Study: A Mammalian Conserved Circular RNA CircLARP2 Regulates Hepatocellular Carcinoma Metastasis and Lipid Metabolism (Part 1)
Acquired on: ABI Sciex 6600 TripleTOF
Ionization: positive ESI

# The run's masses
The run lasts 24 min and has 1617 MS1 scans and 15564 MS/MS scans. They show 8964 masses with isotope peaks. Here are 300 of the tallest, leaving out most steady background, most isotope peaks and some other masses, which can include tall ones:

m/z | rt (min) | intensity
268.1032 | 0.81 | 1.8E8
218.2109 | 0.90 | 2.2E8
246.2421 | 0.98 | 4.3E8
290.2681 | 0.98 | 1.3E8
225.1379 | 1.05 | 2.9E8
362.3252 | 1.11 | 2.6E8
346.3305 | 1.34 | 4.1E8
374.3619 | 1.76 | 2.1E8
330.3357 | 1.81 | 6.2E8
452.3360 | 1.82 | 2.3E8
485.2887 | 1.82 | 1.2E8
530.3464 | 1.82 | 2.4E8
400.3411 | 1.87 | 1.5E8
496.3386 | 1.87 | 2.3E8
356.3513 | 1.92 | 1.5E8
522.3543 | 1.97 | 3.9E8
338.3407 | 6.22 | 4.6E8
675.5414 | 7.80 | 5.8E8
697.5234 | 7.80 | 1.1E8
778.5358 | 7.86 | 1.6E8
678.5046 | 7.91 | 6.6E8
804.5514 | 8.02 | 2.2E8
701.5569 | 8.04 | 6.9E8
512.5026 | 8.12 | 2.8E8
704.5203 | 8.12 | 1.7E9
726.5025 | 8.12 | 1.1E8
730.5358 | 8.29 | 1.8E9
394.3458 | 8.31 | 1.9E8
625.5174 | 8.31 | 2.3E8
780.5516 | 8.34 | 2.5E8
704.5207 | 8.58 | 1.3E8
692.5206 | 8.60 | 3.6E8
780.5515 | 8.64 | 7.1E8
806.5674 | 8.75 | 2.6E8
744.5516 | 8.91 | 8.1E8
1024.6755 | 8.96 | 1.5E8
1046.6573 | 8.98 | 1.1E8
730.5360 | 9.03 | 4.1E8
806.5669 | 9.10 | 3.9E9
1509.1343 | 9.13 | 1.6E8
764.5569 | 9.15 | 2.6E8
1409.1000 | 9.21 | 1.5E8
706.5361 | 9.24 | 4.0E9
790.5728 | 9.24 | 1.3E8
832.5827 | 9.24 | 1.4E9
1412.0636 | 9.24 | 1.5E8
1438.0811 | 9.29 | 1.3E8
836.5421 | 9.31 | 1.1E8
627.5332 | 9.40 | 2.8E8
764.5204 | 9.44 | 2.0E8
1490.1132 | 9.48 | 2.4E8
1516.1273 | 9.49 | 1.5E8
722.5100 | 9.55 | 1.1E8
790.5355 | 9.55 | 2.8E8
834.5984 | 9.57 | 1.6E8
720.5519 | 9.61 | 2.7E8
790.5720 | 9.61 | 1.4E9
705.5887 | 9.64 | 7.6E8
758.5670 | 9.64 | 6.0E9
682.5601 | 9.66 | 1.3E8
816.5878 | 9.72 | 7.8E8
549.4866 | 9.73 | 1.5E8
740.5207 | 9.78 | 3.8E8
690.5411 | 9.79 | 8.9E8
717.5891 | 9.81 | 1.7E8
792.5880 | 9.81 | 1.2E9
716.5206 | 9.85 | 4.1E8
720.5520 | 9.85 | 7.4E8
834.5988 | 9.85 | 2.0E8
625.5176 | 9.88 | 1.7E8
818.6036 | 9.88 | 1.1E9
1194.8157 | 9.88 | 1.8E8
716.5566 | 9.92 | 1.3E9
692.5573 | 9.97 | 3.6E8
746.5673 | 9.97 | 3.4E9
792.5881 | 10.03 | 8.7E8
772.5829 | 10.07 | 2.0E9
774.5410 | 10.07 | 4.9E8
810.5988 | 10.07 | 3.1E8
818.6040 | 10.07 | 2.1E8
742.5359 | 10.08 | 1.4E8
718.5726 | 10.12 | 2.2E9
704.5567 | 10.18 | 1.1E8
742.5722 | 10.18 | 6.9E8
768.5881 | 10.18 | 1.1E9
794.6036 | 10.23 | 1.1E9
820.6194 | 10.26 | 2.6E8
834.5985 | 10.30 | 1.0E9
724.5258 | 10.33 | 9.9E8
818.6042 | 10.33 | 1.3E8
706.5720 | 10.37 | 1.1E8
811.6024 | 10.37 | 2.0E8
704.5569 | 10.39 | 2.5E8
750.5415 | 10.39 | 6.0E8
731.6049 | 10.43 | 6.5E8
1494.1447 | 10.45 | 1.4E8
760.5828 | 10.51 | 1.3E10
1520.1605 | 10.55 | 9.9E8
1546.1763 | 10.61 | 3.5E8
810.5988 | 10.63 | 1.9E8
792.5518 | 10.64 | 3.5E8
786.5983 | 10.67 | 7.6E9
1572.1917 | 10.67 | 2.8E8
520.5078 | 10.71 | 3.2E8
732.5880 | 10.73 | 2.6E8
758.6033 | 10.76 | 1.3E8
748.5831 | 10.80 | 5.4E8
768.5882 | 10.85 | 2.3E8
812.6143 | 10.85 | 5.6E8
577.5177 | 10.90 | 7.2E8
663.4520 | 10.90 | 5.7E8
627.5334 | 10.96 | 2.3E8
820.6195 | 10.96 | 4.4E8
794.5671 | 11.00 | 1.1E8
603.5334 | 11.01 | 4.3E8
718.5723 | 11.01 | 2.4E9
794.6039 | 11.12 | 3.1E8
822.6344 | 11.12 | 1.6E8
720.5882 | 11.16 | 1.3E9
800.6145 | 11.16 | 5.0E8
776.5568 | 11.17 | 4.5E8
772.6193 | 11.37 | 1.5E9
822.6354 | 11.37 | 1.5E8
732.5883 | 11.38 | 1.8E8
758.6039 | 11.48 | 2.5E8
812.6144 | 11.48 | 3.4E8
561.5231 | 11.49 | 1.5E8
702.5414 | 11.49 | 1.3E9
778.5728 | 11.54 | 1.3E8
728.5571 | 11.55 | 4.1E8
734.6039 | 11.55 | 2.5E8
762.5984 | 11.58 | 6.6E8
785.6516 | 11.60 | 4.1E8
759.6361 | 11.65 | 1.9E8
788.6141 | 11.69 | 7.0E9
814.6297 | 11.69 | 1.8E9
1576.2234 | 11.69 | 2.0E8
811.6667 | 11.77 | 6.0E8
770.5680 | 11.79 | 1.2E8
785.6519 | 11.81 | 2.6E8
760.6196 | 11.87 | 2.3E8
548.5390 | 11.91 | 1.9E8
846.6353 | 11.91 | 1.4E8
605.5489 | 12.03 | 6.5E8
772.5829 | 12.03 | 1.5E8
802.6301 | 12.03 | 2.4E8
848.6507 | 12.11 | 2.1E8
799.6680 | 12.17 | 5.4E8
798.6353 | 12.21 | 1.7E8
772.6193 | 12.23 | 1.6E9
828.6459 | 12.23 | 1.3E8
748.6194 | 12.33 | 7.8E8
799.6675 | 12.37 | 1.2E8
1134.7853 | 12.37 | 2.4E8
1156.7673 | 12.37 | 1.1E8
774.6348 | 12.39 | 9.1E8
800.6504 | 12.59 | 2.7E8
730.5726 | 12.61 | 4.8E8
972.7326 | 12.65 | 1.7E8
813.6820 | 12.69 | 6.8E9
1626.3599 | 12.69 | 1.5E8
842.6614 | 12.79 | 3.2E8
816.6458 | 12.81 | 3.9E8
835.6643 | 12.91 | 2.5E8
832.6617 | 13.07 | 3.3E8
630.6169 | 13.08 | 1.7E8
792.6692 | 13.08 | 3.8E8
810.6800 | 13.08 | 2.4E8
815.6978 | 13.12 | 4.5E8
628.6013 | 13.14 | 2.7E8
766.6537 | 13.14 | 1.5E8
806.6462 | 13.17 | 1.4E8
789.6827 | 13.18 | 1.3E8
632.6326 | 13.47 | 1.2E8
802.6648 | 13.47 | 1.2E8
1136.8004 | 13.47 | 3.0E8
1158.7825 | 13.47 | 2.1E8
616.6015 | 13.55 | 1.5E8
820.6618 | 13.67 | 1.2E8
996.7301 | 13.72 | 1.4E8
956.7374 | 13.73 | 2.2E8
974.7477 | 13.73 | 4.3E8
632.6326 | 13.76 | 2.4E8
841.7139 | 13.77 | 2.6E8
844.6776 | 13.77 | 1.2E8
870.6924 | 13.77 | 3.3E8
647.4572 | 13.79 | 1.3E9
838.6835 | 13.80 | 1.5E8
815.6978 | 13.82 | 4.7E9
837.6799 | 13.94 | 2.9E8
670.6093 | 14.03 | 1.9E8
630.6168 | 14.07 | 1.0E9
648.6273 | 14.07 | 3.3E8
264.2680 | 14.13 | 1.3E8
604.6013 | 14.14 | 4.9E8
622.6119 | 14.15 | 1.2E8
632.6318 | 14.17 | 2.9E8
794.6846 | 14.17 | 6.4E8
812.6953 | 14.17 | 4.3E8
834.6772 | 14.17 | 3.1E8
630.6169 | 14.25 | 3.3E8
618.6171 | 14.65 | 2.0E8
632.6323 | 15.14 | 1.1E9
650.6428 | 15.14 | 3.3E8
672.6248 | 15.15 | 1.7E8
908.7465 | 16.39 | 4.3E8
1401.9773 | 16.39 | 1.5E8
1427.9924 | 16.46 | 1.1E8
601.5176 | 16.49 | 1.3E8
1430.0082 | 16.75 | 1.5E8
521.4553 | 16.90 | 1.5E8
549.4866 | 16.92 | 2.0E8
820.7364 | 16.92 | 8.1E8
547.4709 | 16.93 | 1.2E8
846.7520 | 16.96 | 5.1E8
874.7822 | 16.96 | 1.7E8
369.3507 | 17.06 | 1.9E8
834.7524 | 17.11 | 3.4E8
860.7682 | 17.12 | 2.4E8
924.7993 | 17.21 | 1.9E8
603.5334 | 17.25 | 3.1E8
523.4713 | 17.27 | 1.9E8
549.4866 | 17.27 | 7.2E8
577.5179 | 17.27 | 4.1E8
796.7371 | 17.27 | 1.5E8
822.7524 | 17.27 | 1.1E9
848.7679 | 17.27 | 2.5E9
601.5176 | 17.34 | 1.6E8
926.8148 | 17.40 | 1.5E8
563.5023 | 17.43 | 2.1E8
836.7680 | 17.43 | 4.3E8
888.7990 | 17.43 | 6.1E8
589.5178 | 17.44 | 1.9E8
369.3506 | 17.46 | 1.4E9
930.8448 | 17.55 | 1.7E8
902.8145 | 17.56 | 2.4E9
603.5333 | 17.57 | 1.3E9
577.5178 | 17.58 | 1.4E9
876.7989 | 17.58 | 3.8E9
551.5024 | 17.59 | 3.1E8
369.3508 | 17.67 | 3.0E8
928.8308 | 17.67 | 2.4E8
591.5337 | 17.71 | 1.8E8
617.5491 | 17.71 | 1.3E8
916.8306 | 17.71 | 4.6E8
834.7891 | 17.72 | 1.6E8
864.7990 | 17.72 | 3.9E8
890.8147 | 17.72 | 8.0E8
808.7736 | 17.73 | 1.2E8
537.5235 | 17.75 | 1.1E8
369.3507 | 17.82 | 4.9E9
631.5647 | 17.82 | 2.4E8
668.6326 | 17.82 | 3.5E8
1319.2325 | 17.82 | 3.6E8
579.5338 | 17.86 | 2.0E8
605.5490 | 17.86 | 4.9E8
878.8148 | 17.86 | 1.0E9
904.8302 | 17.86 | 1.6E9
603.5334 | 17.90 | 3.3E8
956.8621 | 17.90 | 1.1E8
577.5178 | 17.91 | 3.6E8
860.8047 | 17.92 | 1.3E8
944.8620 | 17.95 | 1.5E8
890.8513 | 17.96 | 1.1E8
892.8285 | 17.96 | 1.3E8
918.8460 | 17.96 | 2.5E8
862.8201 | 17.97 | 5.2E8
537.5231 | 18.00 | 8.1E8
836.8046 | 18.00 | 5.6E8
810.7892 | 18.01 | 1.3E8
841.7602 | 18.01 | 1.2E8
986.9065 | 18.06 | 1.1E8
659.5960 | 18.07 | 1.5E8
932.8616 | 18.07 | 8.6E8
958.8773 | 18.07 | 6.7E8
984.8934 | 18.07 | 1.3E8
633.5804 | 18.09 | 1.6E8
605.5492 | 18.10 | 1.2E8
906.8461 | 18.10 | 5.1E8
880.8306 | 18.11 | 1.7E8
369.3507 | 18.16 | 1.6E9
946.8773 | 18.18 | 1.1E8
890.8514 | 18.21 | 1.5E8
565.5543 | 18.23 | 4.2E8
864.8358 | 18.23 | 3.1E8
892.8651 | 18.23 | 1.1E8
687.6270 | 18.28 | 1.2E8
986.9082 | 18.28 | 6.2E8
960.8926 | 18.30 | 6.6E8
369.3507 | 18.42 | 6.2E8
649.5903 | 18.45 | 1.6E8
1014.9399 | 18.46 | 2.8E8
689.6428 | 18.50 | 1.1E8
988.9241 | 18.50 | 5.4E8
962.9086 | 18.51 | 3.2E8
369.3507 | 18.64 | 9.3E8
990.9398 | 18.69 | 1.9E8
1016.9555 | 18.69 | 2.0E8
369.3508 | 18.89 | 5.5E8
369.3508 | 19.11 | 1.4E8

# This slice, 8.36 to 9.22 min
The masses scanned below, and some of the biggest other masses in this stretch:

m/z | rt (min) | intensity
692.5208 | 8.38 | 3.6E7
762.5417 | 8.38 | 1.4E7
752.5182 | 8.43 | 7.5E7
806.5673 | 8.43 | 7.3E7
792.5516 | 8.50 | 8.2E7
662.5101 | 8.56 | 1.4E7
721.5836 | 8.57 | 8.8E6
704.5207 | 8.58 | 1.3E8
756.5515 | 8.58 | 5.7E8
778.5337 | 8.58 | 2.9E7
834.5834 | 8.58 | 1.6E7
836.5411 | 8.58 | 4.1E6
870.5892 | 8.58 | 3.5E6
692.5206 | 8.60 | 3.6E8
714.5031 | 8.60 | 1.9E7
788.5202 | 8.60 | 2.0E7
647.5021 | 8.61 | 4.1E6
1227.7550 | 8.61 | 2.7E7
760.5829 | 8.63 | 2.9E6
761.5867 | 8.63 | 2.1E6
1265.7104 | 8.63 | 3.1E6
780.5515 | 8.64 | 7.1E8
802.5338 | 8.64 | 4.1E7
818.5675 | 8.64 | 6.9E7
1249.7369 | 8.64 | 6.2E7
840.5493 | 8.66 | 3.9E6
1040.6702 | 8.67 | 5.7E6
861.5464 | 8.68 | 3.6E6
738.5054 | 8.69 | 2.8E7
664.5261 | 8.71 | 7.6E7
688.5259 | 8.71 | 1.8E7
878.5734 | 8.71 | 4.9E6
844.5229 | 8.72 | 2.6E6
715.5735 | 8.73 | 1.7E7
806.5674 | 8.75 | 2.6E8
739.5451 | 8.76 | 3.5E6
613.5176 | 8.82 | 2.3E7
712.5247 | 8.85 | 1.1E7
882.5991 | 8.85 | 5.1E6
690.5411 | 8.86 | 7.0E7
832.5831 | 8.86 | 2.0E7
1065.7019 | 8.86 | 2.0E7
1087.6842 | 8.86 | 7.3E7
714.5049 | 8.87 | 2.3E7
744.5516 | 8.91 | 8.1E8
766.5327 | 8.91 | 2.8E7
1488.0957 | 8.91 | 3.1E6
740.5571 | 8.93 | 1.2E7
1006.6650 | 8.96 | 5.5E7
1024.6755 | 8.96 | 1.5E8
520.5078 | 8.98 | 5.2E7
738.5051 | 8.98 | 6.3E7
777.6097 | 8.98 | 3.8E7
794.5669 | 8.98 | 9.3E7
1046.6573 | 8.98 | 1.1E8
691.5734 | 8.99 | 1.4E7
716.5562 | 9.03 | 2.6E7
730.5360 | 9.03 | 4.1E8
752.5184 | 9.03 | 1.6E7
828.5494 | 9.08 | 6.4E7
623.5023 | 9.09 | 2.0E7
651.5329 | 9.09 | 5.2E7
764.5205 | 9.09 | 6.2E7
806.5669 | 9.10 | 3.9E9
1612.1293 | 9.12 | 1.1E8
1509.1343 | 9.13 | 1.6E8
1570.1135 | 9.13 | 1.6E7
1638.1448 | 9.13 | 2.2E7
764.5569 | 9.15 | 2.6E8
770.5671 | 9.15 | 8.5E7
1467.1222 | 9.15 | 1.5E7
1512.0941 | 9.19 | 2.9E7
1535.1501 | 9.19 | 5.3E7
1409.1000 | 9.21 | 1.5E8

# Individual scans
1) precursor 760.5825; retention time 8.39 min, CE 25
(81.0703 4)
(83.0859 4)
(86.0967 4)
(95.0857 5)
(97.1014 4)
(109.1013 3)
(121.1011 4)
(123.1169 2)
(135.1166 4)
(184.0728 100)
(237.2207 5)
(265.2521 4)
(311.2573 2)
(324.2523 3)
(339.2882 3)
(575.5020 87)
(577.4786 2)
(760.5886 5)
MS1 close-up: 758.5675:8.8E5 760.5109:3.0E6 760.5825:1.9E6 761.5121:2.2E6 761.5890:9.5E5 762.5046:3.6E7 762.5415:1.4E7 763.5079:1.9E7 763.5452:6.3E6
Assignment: Likely formula C42H82NO8P ([M+H]+, ion C42H83NO8P+). Estimated probability 0.76. The spectrum may be mixed.
Fragment ions: 760.5886 precursor; 575.5020 C37H67O4+; 265.2521 C18H33O+; 237.2207 C16H29O+; 184.0728 C5H15NO4P+; 135.1166 C10H15+; 95.0857 C7H11+; 81.0703 C6H9+

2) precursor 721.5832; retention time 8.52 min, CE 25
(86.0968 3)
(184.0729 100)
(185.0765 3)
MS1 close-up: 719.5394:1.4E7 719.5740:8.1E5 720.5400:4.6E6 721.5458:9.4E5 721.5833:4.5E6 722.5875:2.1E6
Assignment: Likely formula C39H81N2O7P ([M+H]+, ion C39H82N2O7P+). Estimated probability 0.74.
Fragment ions: 184.0729 C5H15NO4P+

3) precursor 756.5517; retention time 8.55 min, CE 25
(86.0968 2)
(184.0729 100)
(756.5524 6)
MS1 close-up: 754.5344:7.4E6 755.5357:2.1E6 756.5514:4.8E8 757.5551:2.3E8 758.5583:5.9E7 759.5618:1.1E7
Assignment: Likely formula C42H78NO8P ([M+H]+, ion C42H79NO8P+). Estimated probability 0.93. Class: Glycerophospholipids.
Fragment ions: 756.5524 precursor; 184.0729 C5H15NO4P+

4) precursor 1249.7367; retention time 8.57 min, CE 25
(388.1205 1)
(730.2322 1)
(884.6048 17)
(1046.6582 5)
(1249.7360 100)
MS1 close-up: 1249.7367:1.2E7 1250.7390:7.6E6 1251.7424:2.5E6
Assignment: [M+Na]+ of C60H110N2O23; a weak lead is CCCCCCCCCCCCCC=CC(O)C(COC1OC(CO)C(OC2OC(CO)C(OC3OC(CO)C(O)C(O)C3NC(C)=O)C(OC3OC(CO)C(O)C(O)C3O)C2O)C(O)C1O)NC(=O)CCCCCCCCCCCCCCC or something close to it. Estimated probability 0.52.
Fragment ions: 1249.7360 precursor; 884.6048 C46H87NNaO13+

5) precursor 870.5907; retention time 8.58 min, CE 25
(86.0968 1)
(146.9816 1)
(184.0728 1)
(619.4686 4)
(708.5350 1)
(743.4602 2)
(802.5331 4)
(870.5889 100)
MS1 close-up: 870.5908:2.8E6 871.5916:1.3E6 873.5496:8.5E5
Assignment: Composition C45H85NNaO13+; not identified further. Another ion of the same compound would help confirm this.

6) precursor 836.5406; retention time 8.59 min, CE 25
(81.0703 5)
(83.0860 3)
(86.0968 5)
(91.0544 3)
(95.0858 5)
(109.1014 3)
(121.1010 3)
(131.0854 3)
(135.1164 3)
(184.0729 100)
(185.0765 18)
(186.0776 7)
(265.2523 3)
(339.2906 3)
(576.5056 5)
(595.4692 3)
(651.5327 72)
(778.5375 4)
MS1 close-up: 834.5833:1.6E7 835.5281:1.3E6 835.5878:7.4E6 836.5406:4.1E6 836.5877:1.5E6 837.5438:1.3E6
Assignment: Likely formula C46H78NO10P ([M+H]+, ion C46H79NO10P+). Estimated probability 0.92. Class: Glycerophospholipids. A better scan would help confirm this.
Fragment ions: 778.5375 C44H77NO8P+; 184.0729 C5H15NO4P+; 95.0858 C7H11+; 86.0968 C5H12N+; 81.0703 C6H9+

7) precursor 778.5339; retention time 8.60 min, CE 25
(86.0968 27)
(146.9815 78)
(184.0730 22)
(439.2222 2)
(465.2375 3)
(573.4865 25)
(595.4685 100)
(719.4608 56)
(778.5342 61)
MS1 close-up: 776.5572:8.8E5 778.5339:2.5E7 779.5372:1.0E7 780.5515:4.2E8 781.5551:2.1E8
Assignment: Elutes with scan 3, and together they fit one molecule, C42H78NO8P, as [M+H]+ there and [M+Na]+ here. That would make the ion C42H78NNaO8P+.
Fragment ions: 778.5342 precursor; 719.4608 C39H69NaO8P+; 146.9815 C2H5NaO4P+; 86.0968 C5H12N+

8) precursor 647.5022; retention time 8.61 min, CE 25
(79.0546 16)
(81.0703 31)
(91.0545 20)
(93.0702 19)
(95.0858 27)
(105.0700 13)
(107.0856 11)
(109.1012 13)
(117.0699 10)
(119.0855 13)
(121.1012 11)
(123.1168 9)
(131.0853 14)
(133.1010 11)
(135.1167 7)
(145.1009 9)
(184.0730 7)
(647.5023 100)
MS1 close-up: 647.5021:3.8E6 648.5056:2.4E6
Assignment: Likely formula C43H68O5 ([M+H-H2O]+, ion C43H67O4+). Estimated probability 0.86.
Fragment ions: 647.5023 precursor; 145.1009 C11H13+; 135.1167 C10H15+; 133.1010 C10H13+; 131.0853 C10H11+; 123.1168 C9H15+; 121.1012 C9H13+; 119.0855 C9H11+; 117.0699 C9H9+; 109.1012 C8H13+; 107.0856 C8H11+; 105.0700 C8H9+; 95.0858 C7H11+; 93.0702 C7H9+; 91.0545 C7H7+; 81.0703 C6H9+; 79.0546 C6H7+

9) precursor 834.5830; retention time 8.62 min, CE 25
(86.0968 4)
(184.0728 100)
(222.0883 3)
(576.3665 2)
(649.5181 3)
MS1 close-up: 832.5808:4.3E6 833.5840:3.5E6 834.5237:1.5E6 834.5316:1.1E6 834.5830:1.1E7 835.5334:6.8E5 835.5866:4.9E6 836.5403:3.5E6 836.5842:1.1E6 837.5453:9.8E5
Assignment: Tentatively the lipid PC 36:2;O3 (C44H84NO11P, [M+H]+). Estimated probability 0.51.
Fragment ions: 184.0728 C5H15NO4P+

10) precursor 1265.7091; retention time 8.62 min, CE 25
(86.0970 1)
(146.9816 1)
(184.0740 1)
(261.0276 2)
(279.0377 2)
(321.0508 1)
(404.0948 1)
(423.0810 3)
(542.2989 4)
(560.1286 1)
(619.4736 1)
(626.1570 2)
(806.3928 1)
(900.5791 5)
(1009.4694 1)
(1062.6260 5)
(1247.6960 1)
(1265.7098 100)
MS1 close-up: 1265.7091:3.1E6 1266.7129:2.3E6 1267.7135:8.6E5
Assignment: Appears at about the same time as scan 4, and the two masses fit one molecule, C60H110N2O23, as [M+Na]+ there and [M+K]+ here. Without that clue: [M+K]+ of C60H110N2O23; a weak lead is CCCCCCCCCCCCCC=CC(O)C(COC1OC(CO)C(OC2OC(COC3OC(CO)C(O)C(O)C3NC(C)=O)C(O)C(OC3OC(CO)C(O)C(O)C3O)C2O)C(O)C1O)NC(=O)CCCCCCCCCCCCCCC or something close to it. Another ion of the same compound would help confirm this. Estimated probability 0.52.
Fragment ions: 1265.7098 precursor; 900.5791 C46H87KNO13+; 806.3928 C36H65KNO16+; 321.0508 C17H9N2O5+; 279.0377 C10H12KN2O5+; 261.0276 C10H10KN2O4+; 86.0970 C5H12N+

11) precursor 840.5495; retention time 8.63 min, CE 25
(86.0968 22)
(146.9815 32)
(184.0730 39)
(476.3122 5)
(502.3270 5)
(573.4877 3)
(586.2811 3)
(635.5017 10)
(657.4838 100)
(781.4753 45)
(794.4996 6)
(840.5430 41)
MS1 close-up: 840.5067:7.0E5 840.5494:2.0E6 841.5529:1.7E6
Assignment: Likely formula C47H80NO8P ([M+Na]+, ion C47H80NNaO8P+). Estimated probability 0.73.
Fragment ions: 840.5430 precursor; 502.3270 C24H50NNaO6P+; 476.3122 C22H48NNaO6P+; 146.9815 C2H5NaO4P+; 86.0968 C5H12N+

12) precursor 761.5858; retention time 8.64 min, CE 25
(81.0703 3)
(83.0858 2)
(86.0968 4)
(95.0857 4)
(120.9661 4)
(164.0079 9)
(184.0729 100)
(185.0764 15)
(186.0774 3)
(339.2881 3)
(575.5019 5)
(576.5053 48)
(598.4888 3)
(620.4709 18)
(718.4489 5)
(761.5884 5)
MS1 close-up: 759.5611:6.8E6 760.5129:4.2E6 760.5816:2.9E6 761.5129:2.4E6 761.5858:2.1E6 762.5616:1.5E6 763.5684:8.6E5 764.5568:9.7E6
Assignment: Likely formula C42H82NO8P ([M+H]+, ion C42H83NO8P+). What was isolated is the M+1 isotope of that ion. Estimated probability 0.73. The spectrum may be mixed.

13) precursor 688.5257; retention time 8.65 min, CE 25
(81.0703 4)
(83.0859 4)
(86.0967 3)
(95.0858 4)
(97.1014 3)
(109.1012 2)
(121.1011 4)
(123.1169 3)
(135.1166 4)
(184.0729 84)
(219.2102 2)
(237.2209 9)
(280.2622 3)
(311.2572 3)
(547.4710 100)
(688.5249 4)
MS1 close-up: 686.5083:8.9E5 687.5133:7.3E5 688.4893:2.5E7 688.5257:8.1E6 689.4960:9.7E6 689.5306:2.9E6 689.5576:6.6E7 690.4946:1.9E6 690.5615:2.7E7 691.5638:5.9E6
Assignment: Probably PC O-30:2, C38H74NO7P, as [M+H]+. Estimated probability 0.80. The spectrum may be mixed.
Fragment ions: 688.5249 precursor; 547.4710 C35H63O4+; 237.2209 C16H29O+; 184.0729 C5H15NO4P+; 135.1166 C10H15+; 121.1011 C9H13+; 95.0858 C7H11+

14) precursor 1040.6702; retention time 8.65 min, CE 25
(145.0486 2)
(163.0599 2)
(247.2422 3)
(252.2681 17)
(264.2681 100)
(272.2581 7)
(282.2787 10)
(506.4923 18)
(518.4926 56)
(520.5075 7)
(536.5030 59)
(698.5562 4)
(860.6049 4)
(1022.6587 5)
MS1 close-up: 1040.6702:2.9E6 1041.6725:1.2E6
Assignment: Likely formula C52H97NO19 ([M+H]+, ion C52H98NO19+). Estimated probability 0.87.
Fragment ions: 698.5562 C40H76NO8+; 518.4926 C34H64NO2+; 506.4923 C33H64NO2+; 282.2787 C18H36NO+; 272.2581 C16H34NO2+; 264.2681 C18H34N+; 252.2681 C17H34N+

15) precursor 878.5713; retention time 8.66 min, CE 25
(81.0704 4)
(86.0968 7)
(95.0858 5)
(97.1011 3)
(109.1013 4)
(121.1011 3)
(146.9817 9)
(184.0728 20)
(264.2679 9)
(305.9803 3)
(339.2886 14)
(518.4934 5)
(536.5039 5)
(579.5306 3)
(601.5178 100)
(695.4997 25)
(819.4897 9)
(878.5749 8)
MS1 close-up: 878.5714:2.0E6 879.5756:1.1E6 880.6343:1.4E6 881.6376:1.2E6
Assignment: Likely formula C45H81O13P ([M+NH4]+, ion C45H85NO13P+). Estimated probability 0.74.
Fragment ions: 878.5749 precursor; 695.4997 C40H72O7P+; 601.5178 C39H69O4+; 536.5039 C34H66NO3+; 518.4934 C34H64NO2+; 339.2886 C21H39O3+; 264.2679 C18H34N+; 184.0728 C5H15NO4P+; 95.0858 C7H11+; 81.0704 C6H9+

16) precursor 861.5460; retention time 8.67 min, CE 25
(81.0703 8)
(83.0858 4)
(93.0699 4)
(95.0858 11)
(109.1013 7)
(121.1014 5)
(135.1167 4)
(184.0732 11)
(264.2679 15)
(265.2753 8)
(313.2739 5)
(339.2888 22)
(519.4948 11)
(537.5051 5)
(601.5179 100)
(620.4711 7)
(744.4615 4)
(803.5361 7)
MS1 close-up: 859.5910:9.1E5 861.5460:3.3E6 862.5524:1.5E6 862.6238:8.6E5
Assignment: Comes out with scan 15, and the two masses fit one molecule, C45H81O13P, as [M+NH4]+ there and [M+H]+ here. [M+H]+ of PI 36:3, C45H81O13P. Estimated probability 0.92.
Fragment ions: 601.5179 C39H69O4+; 537.5051 C38H65O+; 339.2888 C21H39O3+; 313.2739 C19H37O3+; 121.1014 C9H13+; 109.1013 C8H13+; 95.0858 C7H11+; 83.0858 C6H11+; 81.0703 C6H9+

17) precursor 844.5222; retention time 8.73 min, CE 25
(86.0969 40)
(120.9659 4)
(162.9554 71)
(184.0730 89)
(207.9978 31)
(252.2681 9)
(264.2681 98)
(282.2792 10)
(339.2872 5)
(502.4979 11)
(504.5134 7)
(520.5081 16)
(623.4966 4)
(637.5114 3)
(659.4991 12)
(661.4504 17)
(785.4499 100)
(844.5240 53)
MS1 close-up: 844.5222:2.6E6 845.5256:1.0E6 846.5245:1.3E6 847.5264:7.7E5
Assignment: Precursor loses C3H9N to 785.4499. Fragments with one fitting formula: 86.0969 C5H12N+. No formula scored well. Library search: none.

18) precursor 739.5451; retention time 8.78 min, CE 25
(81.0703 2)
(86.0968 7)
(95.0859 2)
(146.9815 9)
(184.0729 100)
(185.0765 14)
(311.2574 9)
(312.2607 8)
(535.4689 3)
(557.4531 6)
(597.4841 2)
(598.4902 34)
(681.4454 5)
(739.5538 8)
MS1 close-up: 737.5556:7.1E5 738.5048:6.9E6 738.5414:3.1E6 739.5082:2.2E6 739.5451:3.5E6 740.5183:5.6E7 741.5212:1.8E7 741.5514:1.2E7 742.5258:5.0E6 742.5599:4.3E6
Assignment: Probably PC O-34:5, C42H76NO7P, as [M+H]+. What was isolated is the M+1 isotope of that ion. Estimated probability 0.88.

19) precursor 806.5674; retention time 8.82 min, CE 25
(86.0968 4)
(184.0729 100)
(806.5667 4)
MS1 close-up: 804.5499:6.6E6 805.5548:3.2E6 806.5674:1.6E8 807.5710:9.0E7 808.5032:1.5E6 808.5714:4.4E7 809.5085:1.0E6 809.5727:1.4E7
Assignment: [M+H]+ of PC 38:6, C46H80NO8P. Estimated probability 0.96.
Fragment ions: 806.5667 precursor; 184.0729 C5H15NO4P+; 86.0968 C5H12N+

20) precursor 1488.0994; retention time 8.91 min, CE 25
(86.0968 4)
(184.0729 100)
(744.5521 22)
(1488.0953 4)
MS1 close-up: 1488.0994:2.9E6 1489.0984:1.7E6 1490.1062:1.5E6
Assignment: Best ion formula, uncertain: C82H157N2O16P2+.
Fragment ions: 1488.0953 precursor; 184.0729 C5H15NO4P+

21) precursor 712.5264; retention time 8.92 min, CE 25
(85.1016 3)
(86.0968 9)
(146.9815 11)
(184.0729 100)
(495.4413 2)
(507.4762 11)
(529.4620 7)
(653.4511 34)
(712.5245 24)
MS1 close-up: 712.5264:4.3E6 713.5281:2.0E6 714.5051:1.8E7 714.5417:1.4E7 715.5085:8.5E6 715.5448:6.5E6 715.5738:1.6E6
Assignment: Best ion formula, uncertain: C38H76NNaO7P+. Another ion of the same compound would help confirm this. Estimated probability 0.80.
Fragment ions: 712.5245 precursor; 653.4511 C35H67NaO7P+; 529.4620 C35H61O3+; 146.9815 C2H5NaO4P+; 86.0968 C5H12N+

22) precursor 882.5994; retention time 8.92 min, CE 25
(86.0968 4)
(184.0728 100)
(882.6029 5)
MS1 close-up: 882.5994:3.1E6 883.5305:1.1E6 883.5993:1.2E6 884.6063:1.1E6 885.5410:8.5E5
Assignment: Probably PC 44:10, C52H84NO8P, as [M+H]+. Estimated probability 0.89.
Fragment ions: 882.6029 precursor; 184.0728 C5H15NO4P+; 86.0968 C5H12N+

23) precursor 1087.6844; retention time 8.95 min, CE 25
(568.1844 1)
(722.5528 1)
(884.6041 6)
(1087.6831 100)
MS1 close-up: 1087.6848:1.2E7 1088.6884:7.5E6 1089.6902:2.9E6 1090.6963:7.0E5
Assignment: Likely formula C54H100N2O18 ([M+Na]+, ion C54H100N2NaO18+). Estimated probability 0.86.
Fragment ions: 1087.6831 precursor; 884.6041 C52H84O11+•; 722.5528 C40H77NNaO8+
Chance of each structure for C54H100N2O18 [M+Na]+: GA2 d18:1/16:0, CCCCCCCCCCCCCC=CC(O)C(COC1OC(CO)C(OC2OC(CO)C(OC3OC(CO)C(O)C(O)C3NC(C)=O)C(O)C2O)C(O)C1O)NC(=O)CCCCCCCCCCCCCCC: 0.09; CCCCCCCCCCCCCC=CC(O)C(COC1OC(CO)C(OC2OC(CO)C(O)C(OC3OC(CO)C(O)C(O)C3NC(C)=O)C2O)C(O)C1O)NC(=O)CCCCCCCCCCCCCCC: 0.05; GA2 d20:0/14:1, CCCCC=CCCCCCCCC(=O)NC(COC1OC(CO)C(OC2OC(CO)C(OC3OC(CO)C(O)C(O)C3NC(C)=O)C(O)C2O)C(O)C1O)C(O)CCCCCCCCCCCCCCCCC: 0.04; other: 0.82

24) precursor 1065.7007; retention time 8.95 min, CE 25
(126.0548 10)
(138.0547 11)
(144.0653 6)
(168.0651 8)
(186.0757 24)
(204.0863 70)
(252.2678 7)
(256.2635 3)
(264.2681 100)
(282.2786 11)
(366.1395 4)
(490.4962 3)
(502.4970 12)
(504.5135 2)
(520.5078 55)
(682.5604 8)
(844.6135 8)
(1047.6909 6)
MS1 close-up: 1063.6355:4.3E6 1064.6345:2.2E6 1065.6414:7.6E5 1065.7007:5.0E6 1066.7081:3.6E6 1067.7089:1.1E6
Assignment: Comes out with scan 23, and the two masses fit one molecule, C54H100N2O18, as [M+Na]+ there and [M+H]+ here. [M+H]+ of C54H100N2O18; a weak lead is CCCCCCCCCCCCCC=CC(O)C(COC1OC(CO)C(OC2OC(CO)C(O)C(OC3OC(CO)C(O)C(O)C3NC(C)=O)C2O)C(O)C1O)NC(=O)CCCCCCCCCCCCCCC or something close to it. Estimated probability 0.53.
Fragment ions: 844.6135 C46H86NO12+; 682.5604 C40H76NO7+; 502.4970 C34H64NO+; 366.1395 C14H24NO10+; 282.2786 C18H36NO+; 264.2681 C18H34N+; 204.0863 C8H14NO5+; 186.0757 C8H12NO4+; 168.0651 C8H10NO3+; 144.0653 C6H10NO3+; 138.0547 C7H8NO2+; 126.0548 C6H8NO2+
Chance of each structure for C54H100N2O18 [M+H]+: CCCCCCCCCCCCCC=CC(O)C(COC1OC(CO)C(OC2OC(CO)C(O)C(OC3OC(CO)C(O)C(O)C3NC(C)=O)C2O)C(O)C1O)NC(=O)CCCCCCCCCCCCCCC: 0.18; GA2 d18:1/16:0, CCCCCCCCCCCCCC=CC(O)C(COC1OC(CO)C(OC2OC(CO)C(OC3OC(CO)C(O)C(O)C3NC(C)=O)C(O)C2O)C(O)C1O)NC(=O)CCCCCCCCCCCCCCC: 0.17; other: 0.65

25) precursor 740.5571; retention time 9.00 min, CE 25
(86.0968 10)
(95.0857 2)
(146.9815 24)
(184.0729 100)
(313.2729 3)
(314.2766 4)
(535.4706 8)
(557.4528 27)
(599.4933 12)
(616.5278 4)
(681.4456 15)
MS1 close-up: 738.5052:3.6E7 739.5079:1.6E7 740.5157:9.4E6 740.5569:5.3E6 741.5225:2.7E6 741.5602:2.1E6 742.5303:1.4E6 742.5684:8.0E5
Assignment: Probably PC O-34:4, C42H78NO7P, as [M+H]+. A better scan would help confirm this. Estimated probability 0.80. The spectrum may be mixed.
Fragment ions: 599.4933 C38H65NO4+•; 184.0729 C5H15NO4P+; 86.0968 C5H12N+

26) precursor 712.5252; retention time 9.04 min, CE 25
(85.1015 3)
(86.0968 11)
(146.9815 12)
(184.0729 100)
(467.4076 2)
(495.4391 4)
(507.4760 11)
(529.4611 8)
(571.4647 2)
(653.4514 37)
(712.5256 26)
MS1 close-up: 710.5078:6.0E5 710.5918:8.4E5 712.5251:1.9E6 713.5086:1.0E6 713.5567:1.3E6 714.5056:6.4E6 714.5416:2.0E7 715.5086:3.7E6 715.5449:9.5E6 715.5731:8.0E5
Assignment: Best ion formula, uncertain: C38H76NNaO7P+. Another ion of the same compound would help confirm this. Estimated probability 0.89.
Fragment ions: 712.5256 precursor; 653.4514 C35H67NaO7P+; 495.4391 C29H60NaO4+; 146.9815 C2H5NaO4P+; 86.0968 C5H12N+

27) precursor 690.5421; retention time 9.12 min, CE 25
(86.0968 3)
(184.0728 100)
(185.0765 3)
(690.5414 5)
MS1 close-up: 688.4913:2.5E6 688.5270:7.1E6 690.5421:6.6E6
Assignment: [M+H]+ of PC O-30:1, C38H76NO7P (rule-based lipid annotation).
Fragment ions: 690.5414 precursor; 184.0728 C5H15NO4P+

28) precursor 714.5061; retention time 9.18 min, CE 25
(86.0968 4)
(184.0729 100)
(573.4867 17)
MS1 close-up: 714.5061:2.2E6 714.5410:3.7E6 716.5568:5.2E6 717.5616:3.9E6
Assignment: Best ion formula, uncertain: C39H73NO8P+. A better scan would help confirm this. Estimated probability 0.86. The spectrum may be mixed.
Fragment ions: 573.4867 C37H65O4+; 184.0729 C5H15NO4P+

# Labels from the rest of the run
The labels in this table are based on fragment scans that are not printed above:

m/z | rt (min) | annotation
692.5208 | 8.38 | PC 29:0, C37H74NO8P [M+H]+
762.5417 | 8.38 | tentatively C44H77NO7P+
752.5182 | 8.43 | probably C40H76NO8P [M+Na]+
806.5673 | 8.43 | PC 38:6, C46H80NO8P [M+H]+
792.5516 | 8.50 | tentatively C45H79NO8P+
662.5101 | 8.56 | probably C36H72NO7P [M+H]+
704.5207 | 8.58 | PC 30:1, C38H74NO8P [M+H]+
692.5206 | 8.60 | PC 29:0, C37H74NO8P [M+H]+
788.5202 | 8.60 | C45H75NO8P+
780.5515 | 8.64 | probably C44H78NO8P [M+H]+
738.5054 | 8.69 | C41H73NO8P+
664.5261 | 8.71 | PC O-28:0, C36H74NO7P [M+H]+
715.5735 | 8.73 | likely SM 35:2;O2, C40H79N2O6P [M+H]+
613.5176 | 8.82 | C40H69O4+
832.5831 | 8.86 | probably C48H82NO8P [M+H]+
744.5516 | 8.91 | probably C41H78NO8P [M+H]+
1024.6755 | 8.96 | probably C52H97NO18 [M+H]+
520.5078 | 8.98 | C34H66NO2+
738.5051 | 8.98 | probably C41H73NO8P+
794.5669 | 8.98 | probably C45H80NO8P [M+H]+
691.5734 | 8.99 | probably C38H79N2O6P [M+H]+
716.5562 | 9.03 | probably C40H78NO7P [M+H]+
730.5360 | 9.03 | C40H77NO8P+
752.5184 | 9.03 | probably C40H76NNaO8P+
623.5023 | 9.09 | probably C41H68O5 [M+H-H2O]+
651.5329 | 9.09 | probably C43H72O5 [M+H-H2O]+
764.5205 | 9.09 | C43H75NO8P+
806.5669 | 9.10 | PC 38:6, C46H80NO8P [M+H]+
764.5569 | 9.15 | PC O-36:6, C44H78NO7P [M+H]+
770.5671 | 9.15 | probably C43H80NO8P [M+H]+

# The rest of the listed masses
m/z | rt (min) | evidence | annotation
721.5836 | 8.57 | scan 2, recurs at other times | probably C39H81N2O7P [M+H]+ (perhaps background, or a peak's tail)
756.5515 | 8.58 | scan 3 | probably C42H78NO8P [M+H]+
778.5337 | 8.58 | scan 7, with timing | probably [M+Na]+ of the molecule that gives 756.5515 (C42H78NO8P)
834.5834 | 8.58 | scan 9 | tentatively PC 36:2;O3, C44H84NO11P [M+H]+
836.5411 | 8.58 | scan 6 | probably C46H78NO10P [M+H]+
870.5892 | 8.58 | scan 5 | probably C45H85NNaO13+
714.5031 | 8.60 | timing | probably [M+Na]+ of the molecule that gives 692.5206 (PC 29:0)
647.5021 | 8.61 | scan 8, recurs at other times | probably C43H68O5 [M+H-H2O]+ (perhaps background, or a peak's tail)
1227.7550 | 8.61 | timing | probably [M+H]+ of the molecule that gives 1249.7369 (C60H110N2O23)
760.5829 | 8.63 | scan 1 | probably C42H82NO8P [M+H]+ (the spectrum may be mixed)
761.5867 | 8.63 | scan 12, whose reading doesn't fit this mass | unassigned
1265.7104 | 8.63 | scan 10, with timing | tentatively CCCCCCCCCCCCCC=CC(O)C(COC1OC(CO)C(OC2OC(COC3OC(CO)C(O)C(O)C3NC(C)=O)C(O)C(OC3OC(CO)C(O)C(O)C3O)C2O)C(O)C1O)NC(=O)CCCCCCCCCCCCCCC or an isomer, C60H110N2O23 [M+K]+, though it may just be [M+K]+ of the molecule that gives 1249.7369 (C60H110N2O23)
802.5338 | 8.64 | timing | probably [M+Na]+ of the molecule that gives 780.5515 (C44H78NO8P)
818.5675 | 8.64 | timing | probably [M+H]+ of the molecule that gives 840.5493 (C47H80NO8P)
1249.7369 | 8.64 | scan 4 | tentatively CCCCCCCCCCCCCC=CC(O)C(COC1OC(CO)C(OC2OC(CO)C(OC3OC(CO)C(O)C(O)C3NC(C)=O)C(OC3OC(CO)C(O)C(O)C3O)C2O)C(O)C1O)NC(=O)CCCCCCCCCCCCCCC or an isomer, C60H110N2O23 [M+Na]+
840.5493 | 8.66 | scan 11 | probably C47H80NO8P [M+Na]+
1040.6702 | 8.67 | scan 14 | probably C52H97NO19 [M+H]+
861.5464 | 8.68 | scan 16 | PI 36:3, C45H81O13P [M+H]+
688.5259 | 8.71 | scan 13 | likely PC O-30:2, C38H74NO7P [M+H]+ (the spectrum may be mixed)
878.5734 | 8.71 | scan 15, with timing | probably [M+NH4]+ of the molecule that gives 861.5464 (PI 36:3)
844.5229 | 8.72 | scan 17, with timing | probably [M+K]+ of the molecule that gives 806.5674 (PC 38:6)
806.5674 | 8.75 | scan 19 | PC 38:6, C46H80NO8P [M+H]+
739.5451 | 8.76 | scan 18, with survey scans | probably an isotope peak of 738.5415
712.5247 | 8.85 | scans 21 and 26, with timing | probably [M+Na]+ of the molecule that gives 690.5411 (PC O-30:1)
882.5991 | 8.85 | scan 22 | likely PC 44:10, C52H84NO8P [M+H]+
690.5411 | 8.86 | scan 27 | PC O-30:1, C38H76NO7P [M+H]+
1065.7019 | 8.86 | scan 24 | tentatively CCCCCCCCCCCCCC=CC(O)C(COC1OC(CO)C(OC2OC(CO)C(O)C(OC3OC(CO)C(O)C(O)C3NC(C)=O)C2O)C(O)C1O)NC(=O)CCCCCCCCCCCCCCC or an isomer, C54H100N2O18 [M+H]+
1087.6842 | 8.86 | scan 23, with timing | probably [M+Na]+ of the molecule that gives 1065.7019 (C54H100N2O18)
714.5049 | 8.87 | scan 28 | tentatively C39H73NO8P+ (the spectrum may be mixed)
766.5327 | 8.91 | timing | probably [M+Na]+ of the molecule that gives 744.5516 (C41H78NO8P)
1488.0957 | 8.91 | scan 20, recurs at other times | tentatively C82H157N2O16P2+ (perhaps background, or a peak's tail)
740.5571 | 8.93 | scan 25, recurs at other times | likely PC O-34:4, C42H78NO7P [M+H]+ (the spectrum may be mixed) (perhaps background, or a peak's tail)
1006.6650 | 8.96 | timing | probably [M+H-H2O]+ of the molecule that gives 1024.6755 (C52H97NO18)
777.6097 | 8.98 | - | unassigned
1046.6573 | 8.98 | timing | probably [M+Na]+ of the molecule that gives 1024.6755 (C52H97NO18)
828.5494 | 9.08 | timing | probably [M+Na]+ of the molecule that gives 806.5669 (PC 38:6)
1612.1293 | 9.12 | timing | probably [2M+H]+ of the molecule that gives 806.5669 (PC 38:6)
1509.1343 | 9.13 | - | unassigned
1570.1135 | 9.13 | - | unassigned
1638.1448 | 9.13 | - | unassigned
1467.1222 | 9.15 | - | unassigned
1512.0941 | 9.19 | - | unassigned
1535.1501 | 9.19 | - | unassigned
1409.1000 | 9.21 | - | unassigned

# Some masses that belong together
- At 8.58 min, 2 masses probably come from one molecule, C42H78NO8P: 756.5515 [M+H]+ and 778.5337 [M+Na]+.
- At 8.60 min, 2 masses probably come from one molecule, PC 29:0 (C37H74NO8P): 692.5206 [M+H]+ and 714.5031 [M+Na]+.
- At 8.64 min, 2 masses probably come from one molecule, tentatively CCCCCCCCCCCCCC=CC(O)C(COC1OC(CO)C(OC2OC(CO)C(OC3OC(CO)C(O)C(O)C3NC(C)=O)C(OC3OC(CO)C(O)C(O)C3O)C2O)C(O)C1O)NC(=O)CCCCCCCCCCCCCCC or an isomer (C60H110N2O23): 1249.7369 [M+Na]+ and 1227.7550 [M+H]+.
- At 8.64 min, 2 masses probably come from one molecule, C44H78NO8P: 780.5515 [M+H]+ and 802.5338 [M+Na]+.
- At 8.66 min, 2 masses probably come from one molecule, C47H80NO8P: 840.5493 [M+Na]+ and 818.5675 [M+H]+.
- At 8.68 min, 2 masses probably come from one molecule, PI 36:3 (C45H81O13P): 861.5464 [M+H]+ and 878.5734 [M+NH4]+.
- At 8.75 min, 2 masses probably come from one molecule, PC 38:6 (C46H80NO8P): 806.5674 [M+H]+ and 844.5229 [M+K]+.
- At 8.86 min, 2 masses probably come from one molecule, PC O-30:1 (C38H76NO7P): 690.5411 [M+H]+ and 712.5247 [M+Na]+.
- At 8.86 min, 2 masses probably come from one molecule, tentatively CCCCCCCCCCCCCC=CC(O)C(COC1OC(CO)C(OC2OC(CO)C(O)C(OC3OC(CO)C(O)C(O)C3NC(C)=O)C2O)C(O)C1O)NC(=O)CCCCCCCCCCCCCCC or an isomer (C54H100N2O18): 1065.7019 [M+H]+ and 1087.6842 [M+Na]+.
- At 8.91 min, 2 masses probably come from one molecule, C41H78NO8P: 744.5516 [M+H]+ and 766.5327 [M+Na]+.
- At 8.96 min, 3 masses probably come from one molecule, C52H97NO18: 1024.6755 [M+H]+, 1046.6573 [M+Na]+ and 1006.6650 [M+H-H2O]+.
- At 9.10 min, 3 masses probably come from one molecule, PC 38:6 (C46H80NO8P): 806.5669 [M+H]+, 828.5494 [M+Na]+ and 1612.1293 [2M+H]+.